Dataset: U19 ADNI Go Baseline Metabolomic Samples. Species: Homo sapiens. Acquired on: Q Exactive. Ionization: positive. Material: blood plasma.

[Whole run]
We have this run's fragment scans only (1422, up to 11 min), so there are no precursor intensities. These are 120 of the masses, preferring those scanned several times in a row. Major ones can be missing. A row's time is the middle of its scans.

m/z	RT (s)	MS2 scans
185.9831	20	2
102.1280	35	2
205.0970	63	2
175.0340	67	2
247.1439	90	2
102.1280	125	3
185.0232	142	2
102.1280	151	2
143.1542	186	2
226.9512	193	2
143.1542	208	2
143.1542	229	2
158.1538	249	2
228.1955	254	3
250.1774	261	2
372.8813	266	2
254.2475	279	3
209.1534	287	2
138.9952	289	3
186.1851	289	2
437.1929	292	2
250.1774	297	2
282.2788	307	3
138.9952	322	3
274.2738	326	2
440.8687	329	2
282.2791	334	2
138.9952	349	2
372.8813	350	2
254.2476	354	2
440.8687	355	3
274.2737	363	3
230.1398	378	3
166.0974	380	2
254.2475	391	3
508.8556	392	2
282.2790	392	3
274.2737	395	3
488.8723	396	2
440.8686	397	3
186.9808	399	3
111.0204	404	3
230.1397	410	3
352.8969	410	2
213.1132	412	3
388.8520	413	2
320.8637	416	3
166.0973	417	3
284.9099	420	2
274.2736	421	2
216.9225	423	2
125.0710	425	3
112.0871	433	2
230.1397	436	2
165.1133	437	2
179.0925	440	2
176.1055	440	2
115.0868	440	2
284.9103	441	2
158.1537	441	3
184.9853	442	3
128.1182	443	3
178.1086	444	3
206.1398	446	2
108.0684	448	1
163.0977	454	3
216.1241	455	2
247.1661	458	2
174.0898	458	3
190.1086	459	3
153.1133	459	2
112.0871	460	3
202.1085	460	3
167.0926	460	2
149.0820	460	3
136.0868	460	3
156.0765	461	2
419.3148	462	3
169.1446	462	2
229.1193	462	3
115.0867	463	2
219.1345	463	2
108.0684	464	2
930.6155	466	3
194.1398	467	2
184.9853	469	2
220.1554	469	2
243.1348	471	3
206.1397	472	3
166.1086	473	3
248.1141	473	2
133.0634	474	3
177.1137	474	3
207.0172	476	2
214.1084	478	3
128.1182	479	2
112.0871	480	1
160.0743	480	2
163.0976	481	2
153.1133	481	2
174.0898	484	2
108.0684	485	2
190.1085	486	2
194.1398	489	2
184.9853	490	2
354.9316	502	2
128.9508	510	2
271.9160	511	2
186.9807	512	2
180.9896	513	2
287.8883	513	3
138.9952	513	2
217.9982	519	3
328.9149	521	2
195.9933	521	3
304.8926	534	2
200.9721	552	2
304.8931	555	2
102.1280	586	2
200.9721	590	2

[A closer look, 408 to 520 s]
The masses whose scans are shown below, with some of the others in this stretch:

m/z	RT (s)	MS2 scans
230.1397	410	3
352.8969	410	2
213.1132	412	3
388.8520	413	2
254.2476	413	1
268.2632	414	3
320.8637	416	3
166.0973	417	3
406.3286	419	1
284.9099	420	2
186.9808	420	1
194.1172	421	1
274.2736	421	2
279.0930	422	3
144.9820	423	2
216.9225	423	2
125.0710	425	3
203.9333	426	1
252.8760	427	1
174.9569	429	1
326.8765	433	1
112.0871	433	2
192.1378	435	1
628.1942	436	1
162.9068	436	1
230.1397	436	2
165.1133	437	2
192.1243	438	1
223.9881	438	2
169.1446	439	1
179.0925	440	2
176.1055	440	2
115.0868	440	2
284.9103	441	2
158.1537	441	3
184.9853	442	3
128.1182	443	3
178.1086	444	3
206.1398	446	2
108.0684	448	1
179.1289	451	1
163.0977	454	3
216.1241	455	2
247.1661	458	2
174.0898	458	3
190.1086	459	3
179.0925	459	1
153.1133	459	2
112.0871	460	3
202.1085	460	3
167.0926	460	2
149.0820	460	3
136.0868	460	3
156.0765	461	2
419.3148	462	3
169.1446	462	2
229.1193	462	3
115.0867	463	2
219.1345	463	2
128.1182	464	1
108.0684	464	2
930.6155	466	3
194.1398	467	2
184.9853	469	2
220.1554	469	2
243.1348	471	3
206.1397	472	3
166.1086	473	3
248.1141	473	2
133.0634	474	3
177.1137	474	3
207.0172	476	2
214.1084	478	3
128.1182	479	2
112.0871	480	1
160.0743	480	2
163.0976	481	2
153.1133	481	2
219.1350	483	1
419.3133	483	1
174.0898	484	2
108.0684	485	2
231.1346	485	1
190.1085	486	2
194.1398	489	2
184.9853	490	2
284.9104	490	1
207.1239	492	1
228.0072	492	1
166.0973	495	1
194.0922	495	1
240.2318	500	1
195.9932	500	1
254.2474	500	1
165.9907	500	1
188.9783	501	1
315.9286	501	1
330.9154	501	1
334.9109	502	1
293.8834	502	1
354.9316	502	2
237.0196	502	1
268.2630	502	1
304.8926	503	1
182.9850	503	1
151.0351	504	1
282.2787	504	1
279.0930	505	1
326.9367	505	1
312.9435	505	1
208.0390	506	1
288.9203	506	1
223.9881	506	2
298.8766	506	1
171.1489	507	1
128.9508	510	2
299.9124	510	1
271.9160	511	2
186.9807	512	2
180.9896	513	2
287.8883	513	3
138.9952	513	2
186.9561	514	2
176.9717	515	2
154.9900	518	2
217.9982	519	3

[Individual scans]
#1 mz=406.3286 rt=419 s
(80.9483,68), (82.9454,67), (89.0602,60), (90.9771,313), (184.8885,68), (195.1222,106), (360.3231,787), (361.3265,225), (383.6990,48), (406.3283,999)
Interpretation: Ion C23H45NNaO3+, likely [M+Na]+ of C23H45NO3; structure open. This ion alone may not settle the call.

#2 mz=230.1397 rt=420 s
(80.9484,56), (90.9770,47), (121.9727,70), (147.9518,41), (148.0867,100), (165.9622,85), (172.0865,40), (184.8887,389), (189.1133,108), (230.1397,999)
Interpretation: Composition C12H16N5+; not identified further. This scan alone may not settle the call.

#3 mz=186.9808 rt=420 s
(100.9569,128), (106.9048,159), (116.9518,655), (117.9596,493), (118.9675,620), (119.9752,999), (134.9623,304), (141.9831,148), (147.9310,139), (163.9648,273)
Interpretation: Likely inorganic or metal-containing ion.

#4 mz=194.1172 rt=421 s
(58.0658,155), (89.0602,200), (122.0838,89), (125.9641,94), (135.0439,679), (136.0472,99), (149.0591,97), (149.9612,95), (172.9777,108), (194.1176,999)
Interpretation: Assigned product ions: 149.0591 C9H9O2+, 135.0439 C8H7O2+, 58.0658 C3H8N+. Best ion formula, uncertain: C11H16NO2+.
Candidates for C11H16NO2 [M]+, with the chance of each: (3-carboxyphenyl)methyl-trimethylazanium, C[N+](C)(C)Cc1cccc(C(=O)O)c1 0.28; (4-carboxyphenyl)methyl-trimethylazanium, C[N+](C)(C)Cc1ccc(C(=O)O)cc1 0.05; something else 0.67

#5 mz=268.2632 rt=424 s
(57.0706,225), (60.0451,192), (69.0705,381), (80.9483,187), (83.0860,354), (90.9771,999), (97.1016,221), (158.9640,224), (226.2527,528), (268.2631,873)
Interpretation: Peaks explained: 226.2527 C15H32N+, 69.0705 C5H9+. Best ion formula, uncertain: C17H34NO+.
Candidates for C17H33NO [M+H]+, with the chance of each: N-[(E)-pentadec-2-enyl]acetamide, CCCCCCCCCCCCC=CCNC(C)=O 0.37; something else 0.63

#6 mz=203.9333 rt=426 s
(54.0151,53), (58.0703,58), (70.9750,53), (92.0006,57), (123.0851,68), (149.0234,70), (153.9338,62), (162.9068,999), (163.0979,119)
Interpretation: Likely inorganic or metal-containing ion.

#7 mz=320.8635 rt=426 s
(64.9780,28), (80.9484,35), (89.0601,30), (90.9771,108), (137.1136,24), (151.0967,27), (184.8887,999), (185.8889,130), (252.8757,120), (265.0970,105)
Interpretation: Likely inorganic or metal-containing ion.

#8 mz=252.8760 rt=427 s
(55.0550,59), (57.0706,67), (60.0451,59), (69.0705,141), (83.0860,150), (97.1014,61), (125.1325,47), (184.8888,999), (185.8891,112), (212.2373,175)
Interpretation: Unknown.

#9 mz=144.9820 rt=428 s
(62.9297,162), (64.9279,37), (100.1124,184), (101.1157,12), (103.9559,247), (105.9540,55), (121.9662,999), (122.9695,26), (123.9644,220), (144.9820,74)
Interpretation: Likely inorganic or metal-containing ion.

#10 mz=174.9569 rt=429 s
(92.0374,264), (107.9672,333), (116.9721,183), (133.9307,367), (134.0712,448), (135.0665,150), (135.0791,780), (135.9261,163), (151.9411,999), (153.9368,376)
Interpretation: Likely inorganic or metal-containing ion. This scan alone may not settle the call.

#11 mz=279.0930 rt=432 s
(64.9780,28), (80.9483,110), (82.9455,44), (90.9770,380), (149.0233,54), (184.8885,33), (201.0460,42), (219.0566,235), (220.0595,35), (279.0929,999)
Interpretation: Composition C18H16OP+; not identified further. This scan alone may not settle the call.

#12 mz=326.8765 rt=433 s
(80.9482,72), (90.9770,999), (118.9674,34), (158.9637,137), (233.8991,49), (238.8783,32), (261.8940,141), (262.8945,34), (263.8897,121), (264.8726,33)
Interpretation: Likely inorganic or metal-containing ion.

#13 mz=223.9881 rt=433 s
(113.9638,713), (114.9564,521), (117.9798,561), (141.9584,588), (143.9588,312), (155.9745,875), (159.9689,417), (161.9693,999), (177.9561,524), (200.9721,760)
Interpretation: Likely inorganic or metal-containing ion.

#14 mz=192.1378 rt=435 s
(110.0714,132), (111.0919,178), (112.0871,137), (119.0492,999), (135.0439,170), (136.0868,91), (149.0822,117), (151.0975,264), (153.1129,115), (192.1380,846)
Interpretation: Composition C12H18NO+; not identified further.

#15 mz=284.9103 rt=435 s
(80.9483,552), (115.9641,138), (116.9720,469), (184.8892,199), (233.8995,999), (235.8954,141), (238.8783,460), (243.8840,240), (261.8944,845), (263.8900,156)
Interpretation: Likely inorganic or metal-containing ion.

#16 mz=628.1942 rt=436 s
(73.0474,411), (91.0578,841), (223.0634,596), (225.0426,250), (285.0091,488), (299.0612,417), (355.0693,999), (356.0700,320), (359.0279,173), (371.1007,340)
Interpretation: Likely siloxane background ion.

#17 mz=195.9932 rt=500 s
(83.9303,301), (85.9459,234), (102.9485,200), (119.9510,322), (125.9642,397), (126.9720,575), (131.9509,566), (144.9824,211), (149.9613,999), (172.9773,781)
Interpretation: Likely inorganic or metal-containing ion.

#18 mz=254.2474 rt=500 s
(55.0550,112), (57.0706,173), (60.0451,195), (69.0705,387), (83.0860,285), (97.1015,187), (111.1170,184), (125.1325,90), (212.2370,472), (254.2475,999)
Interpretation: Ion C16H32NO+, likely [M+H]+ of C16H31NO; structure open.

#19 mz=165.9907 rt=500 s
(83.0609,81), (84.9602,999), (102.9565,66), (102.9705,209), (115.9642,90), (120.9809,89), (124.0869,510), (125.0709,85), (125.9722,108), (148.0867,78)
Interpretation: Likely inorganic or metal-containing ion. This scan alone may not settle the call.

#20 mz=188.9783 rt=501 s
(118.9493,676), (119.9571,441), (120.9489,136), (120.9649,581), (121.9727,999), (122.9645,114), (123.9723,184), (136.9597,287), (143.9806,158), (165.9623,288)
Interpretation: Likely inorganic or metal-containing ion.

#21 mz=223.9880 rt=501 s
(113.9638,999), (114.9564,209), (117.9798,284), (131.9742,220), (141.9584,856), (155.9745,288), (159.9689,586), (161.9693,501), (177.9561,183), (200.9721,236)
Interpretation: Likely inorganic or metal-containing ion.

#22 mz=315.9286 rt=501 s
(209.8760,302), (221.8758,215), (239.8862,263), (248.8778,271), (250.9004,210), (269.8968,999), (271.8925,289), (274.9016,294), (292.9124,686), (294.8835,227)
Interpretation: Likely inorganic or metal-containing ion.

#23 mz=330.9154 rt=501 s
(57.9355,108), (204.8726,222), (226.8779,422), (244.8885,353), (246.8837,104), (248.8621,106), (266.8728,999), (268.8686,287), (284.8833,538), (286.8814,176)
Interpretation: Likely inorganic or metal-containing ion.

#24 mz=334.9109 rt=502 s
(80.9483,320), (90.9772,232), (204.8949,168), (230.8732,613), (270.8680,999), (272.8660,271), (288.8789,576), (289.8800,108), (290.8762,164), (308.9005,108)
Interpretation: Likely inorganic or metal-containing ion.

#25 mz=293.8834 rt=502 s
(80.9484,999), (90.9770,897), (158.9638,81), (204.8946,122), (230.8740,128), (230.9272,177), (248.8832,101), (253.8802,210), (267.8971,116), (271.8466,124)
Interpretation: Likely inorganic or metal-containing ion.

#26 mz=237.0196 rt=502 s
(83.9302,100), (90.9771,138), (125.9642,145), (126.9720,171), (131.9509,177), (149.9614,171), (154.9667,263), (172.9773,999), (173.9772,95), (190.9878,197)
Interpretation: Likely inorganic or metal-containing ion.

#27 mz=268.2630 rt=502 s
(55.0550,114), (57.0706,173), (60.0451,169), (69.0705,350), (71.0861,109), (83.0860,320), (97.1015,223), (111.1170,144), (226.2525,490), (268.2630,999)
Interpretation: Best ion formula, uncertain: C17H34NO+.

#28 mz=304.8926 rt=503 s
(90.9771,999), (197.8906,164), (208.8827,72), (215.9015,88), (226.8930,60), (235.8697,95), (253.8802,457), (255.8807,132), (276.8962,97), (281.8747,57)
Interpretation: Likely inorganic or metal-containing ion.

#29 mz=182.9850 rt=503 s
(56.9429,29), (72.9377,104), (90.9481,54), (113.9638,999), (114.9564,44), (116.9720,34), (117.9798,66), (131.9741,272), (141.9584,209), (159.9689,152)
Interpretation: Likely inorganic or metal-containing ion.

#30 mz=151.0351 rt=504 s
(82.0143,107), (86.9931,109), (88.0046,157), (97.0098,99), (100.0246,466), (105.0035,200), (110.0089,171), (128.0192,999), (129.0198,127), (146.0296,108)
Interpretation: Probably not a sample metabolite as such: magnesium adduct ion, MgC5H7N2O2+.

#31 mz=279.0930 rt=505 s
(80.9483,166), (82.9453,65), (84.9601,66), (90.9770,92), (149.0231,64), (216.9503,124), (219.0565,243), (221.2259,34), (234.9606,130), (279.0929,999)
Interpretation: Composition C18H16OP+; not identified further. This scan alone may not settle the call.

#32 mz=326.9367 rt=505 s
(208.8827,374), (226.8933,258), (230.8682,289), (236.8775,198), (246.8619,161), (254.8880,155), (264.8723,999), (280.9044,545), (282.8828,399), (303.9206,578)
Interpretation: Likely inorganic or metal-containing ion.

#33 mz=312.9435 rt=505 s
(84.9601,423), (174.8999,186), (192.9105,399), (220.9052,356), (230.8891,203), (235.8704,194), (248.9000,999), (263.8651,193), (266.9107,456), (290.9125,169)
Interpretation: Likely inorganic or metal-containing ion.

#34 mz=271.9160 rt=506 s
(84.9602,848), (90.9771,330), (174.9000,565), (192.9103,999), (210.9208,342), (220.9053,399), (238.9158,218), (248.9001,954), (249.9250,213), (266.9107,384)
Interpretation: Likely inorganic or metal-containing ion.

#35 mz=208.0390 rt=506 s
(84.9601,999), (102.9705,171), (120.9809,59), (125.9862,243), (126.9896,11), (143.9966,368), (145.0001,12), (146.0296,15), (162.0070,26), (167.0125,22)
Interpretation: Probably not a sample metabolite as such: calcium adduct ion, CaC7H10N3O2+.

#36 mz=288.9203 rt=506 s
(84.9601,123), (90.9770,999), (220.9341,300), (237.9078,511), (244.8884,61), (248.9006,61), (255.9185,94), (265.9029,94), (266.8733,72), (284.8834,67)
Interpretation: Likely inorganic or metal-containing ion.

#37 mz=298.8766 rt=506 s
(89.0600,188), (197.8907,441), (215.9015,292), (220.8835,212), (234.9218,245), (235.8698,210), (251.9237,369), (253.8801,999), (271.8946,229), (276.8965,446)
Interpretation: Likely inorganic or metal-containing ion.

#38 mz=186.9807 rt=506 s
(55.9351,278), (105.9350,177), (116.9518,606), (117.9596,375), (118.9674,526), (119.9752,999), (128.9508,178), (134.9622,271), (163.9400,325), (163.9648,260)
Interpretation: Likely inorganic or metal-containing ion.

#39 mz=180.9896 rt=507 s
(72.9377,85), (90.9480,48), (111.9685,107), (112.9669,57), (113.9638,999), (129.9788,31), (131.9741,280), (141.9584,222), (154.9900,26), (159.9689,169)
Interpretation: Likely inorganic or metal-containing ion.

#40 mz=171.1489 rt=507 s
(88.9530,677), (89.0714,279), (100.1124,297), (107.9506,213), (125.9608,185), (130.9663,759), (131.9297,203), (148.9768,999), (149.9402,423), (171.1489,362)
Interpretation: Best ion formula, uncertain: C9H19N2O+. Some main peaks are unassigned, so the spectrum may be mixed.

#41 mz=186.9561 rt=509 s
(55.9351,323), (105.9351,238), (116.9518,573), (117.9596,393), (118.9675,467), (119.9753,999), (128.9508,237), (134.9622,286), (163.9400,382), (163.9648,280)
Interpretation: Likely inorganic or metal-containing ion.

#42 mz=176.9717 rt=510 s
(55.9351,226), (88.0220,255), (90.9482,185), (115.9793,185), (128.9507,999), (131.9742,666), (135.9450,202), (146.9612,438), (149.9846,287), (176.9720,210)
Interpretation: Likely inorganic or metal-containing ion.

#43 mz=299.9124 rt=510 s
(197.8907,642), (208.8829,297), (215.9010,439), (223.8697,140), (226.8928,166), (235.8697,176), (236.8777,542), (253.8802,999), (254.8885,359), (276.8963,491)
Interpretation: Likely inorganic or metal-containing ion.

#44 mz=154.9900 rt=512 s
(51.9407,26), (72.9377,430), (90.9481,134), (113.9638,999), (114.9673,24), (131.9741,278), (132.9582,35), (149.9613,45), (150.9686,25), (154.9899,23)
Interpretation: Likely inorganic or metal-containing ion.

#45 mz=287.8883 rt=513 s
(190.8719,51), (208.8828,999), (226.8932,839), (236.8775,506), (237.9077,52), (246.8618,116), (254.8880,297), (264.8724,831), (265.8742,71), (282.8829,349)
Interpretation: Likely inorganic or metal-containing ion.

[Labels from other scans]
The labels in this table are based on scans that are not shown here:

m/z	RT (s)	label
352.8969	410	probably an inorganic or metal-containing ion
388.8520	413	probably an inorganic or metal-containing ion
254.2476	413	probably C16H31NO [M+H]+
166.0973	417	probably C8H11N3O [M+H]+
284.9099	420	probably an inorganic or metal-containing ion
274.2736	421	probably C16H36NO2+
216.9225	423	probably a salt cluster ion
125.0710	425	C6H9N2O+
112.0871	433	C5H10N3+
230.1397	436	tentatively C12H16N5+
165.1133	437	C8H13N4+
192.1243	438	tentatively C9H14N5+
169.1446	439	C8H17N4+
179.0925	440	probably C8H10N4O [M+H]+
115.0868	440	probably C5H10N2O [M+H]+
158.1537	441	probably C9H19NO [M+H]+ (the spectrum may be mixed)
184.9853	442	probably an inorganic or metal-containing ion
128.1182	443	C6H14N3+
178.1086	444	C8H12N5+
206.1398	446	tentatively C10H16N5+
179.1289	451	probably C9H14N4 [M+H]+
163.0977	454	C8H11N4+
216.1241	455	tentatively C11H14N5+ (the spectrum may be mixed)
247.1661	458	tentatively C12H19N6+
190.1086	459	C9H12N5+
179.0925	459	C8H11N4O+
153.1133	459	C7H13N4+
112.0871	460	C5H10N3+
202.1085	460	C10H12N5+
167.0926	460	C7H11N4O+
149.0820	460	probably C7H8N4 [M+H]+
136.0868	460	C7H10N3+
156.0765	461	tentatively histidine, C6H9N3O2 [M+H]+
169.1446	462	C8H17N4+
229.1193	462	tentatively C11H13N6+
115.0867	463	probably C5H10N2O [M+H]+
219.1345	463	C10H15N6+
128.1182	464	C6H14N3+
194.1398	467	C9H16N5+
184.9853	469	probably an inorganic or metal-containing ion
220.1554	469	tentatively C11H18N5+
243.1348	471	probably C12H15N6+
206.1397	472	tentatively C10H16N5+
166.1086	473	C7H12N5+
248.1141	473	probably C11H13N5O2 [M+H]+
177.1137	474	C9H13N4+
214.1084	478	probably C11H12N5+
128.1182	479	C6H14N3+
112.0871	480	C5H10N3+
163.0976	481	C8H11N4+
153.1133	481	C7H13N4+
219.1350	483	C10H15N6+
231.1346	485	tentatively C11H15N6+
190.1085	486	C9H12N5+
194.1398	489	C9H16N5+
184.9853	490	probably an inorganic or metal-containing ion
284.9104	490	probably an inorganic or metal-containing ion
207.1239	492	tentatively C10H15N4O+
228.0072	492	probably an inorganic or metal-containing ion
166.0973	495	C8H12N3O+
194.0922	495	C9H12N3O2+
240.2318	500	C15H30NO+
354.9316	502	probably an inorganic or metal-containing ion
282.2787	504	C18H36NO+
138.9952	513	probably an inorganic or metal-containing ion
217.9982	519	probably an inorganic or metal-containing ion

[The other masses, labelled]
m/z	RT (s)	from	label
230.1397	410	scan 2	probably C12H16N5+
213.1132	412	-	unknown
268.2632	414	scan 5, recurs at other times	tentatively C17H34NO+ (perhaps background, or a peak's tail)
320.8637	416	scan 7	probably an inorganic or metal-containing ion
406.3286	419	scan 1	probably C23H45NO3 [M+Na]+
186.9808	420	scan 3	probably an inorganic or metal-containing ion
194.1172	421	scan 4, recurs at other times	tentatively C11H16NO2+ (perhaps background, or a peak's tail)
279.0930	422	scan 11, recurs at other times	probably C18H16OP+ (perhaps background, or a peak's tail)
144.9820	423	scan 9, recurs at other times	probably an inorganic or metal-containing ion (perhaps background, or a peak's tail)
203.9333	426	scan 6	probably an inorganic or metal-containing ion
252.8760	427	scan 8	unknown
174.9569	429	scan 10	probably an inorganic or metal-containing ion
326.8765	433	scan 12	probably an inorganic or metal-containing ion
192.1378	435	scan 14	probably C12H18NO+
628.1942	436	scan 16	probably a siloxane background ion
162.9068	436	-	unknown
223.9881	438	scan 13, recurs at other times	probably an inorganic or metal-containing ion (perhaps background, or a peak's tail)
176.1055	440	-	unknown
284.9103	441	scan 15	probably an inorganic or metal-containing ion
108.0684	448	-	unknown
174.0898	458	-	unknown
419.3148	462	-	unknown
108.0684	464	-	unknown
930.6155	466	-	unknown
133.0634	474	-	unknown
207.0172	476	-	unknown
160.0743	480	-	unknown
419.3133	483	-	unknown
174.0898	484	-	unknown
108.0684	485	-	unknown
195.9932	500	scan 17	probably an inorganic or metal-containing ion
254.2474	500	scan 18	probably C16H31NO [M+H]+
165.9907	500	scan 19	probably an inorganic or metal-containing ion
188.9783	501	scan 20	probably an inorganic or metal-containing ion
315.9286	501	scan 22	probably an inorganic or metal-containing ion
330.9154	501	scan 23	probably an inorganic or metal-containing ion
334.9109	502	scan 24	probably an inorganic or metal-containing ion
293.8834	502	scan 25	probably an inorganic or metal-containing ion
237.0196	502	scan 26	probably an inorganic or metal-containing ion
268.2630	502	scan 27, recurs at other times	tentatively C17H34NO+ (perhaps background, or a peak's tail)
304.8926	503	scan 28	probably an inorganic or metal-containing ion
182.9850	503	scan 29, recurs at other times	probably an inorganic or metal-containing ion (perhaps background, or a peak's tail)
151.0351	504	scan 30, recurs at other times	probably a magnesium adduct ion (perhaps background, or a peak's tail)
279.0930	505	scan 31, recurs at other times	probably C18H16OP+ (perhaps background, or a peak's tail)
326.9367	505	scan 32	probably an inorganic or metal-containing ion
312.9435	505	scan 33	probably an inorganic or metal-containing ion
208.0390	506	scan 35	probably a calcium adduct ion
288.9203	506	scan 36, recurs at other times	probably an inorganic or metal-containing ion (perhaps background, or a peak's tail)
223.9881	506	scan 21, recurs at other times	probably an inorganic or metal-containing ion (perhaps background, or a peak's tail)
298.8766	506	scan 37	probably an inorganic or metal-containing ion
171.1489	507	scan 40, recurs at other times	tentatively C9H19N2O+ (the spectrum may be mixed) (perhaps background, or a peak's tail)
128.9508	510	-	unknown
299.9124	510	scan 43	probably an inorganic or metal-containing ion
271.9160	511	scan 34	probably an inorganic or metal-containing ion
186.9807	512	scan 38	probably an inorganic or metal-containing ion
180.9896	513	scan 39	probably an inorganic or metal-containing ion
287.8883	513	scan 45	probably an inorganic or metal-containing ion
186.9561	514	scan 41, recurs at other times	probably an inorganic or metal-containing ion (perhaps background, or a peak's tail)
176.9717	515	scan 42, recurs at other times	probably an inorganic or metal-containing ion (perhaps background, or a peak's tail)
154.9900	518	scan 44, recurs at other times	probably an inorganic or metal-containing ion (perhaps background, or a peak's tail)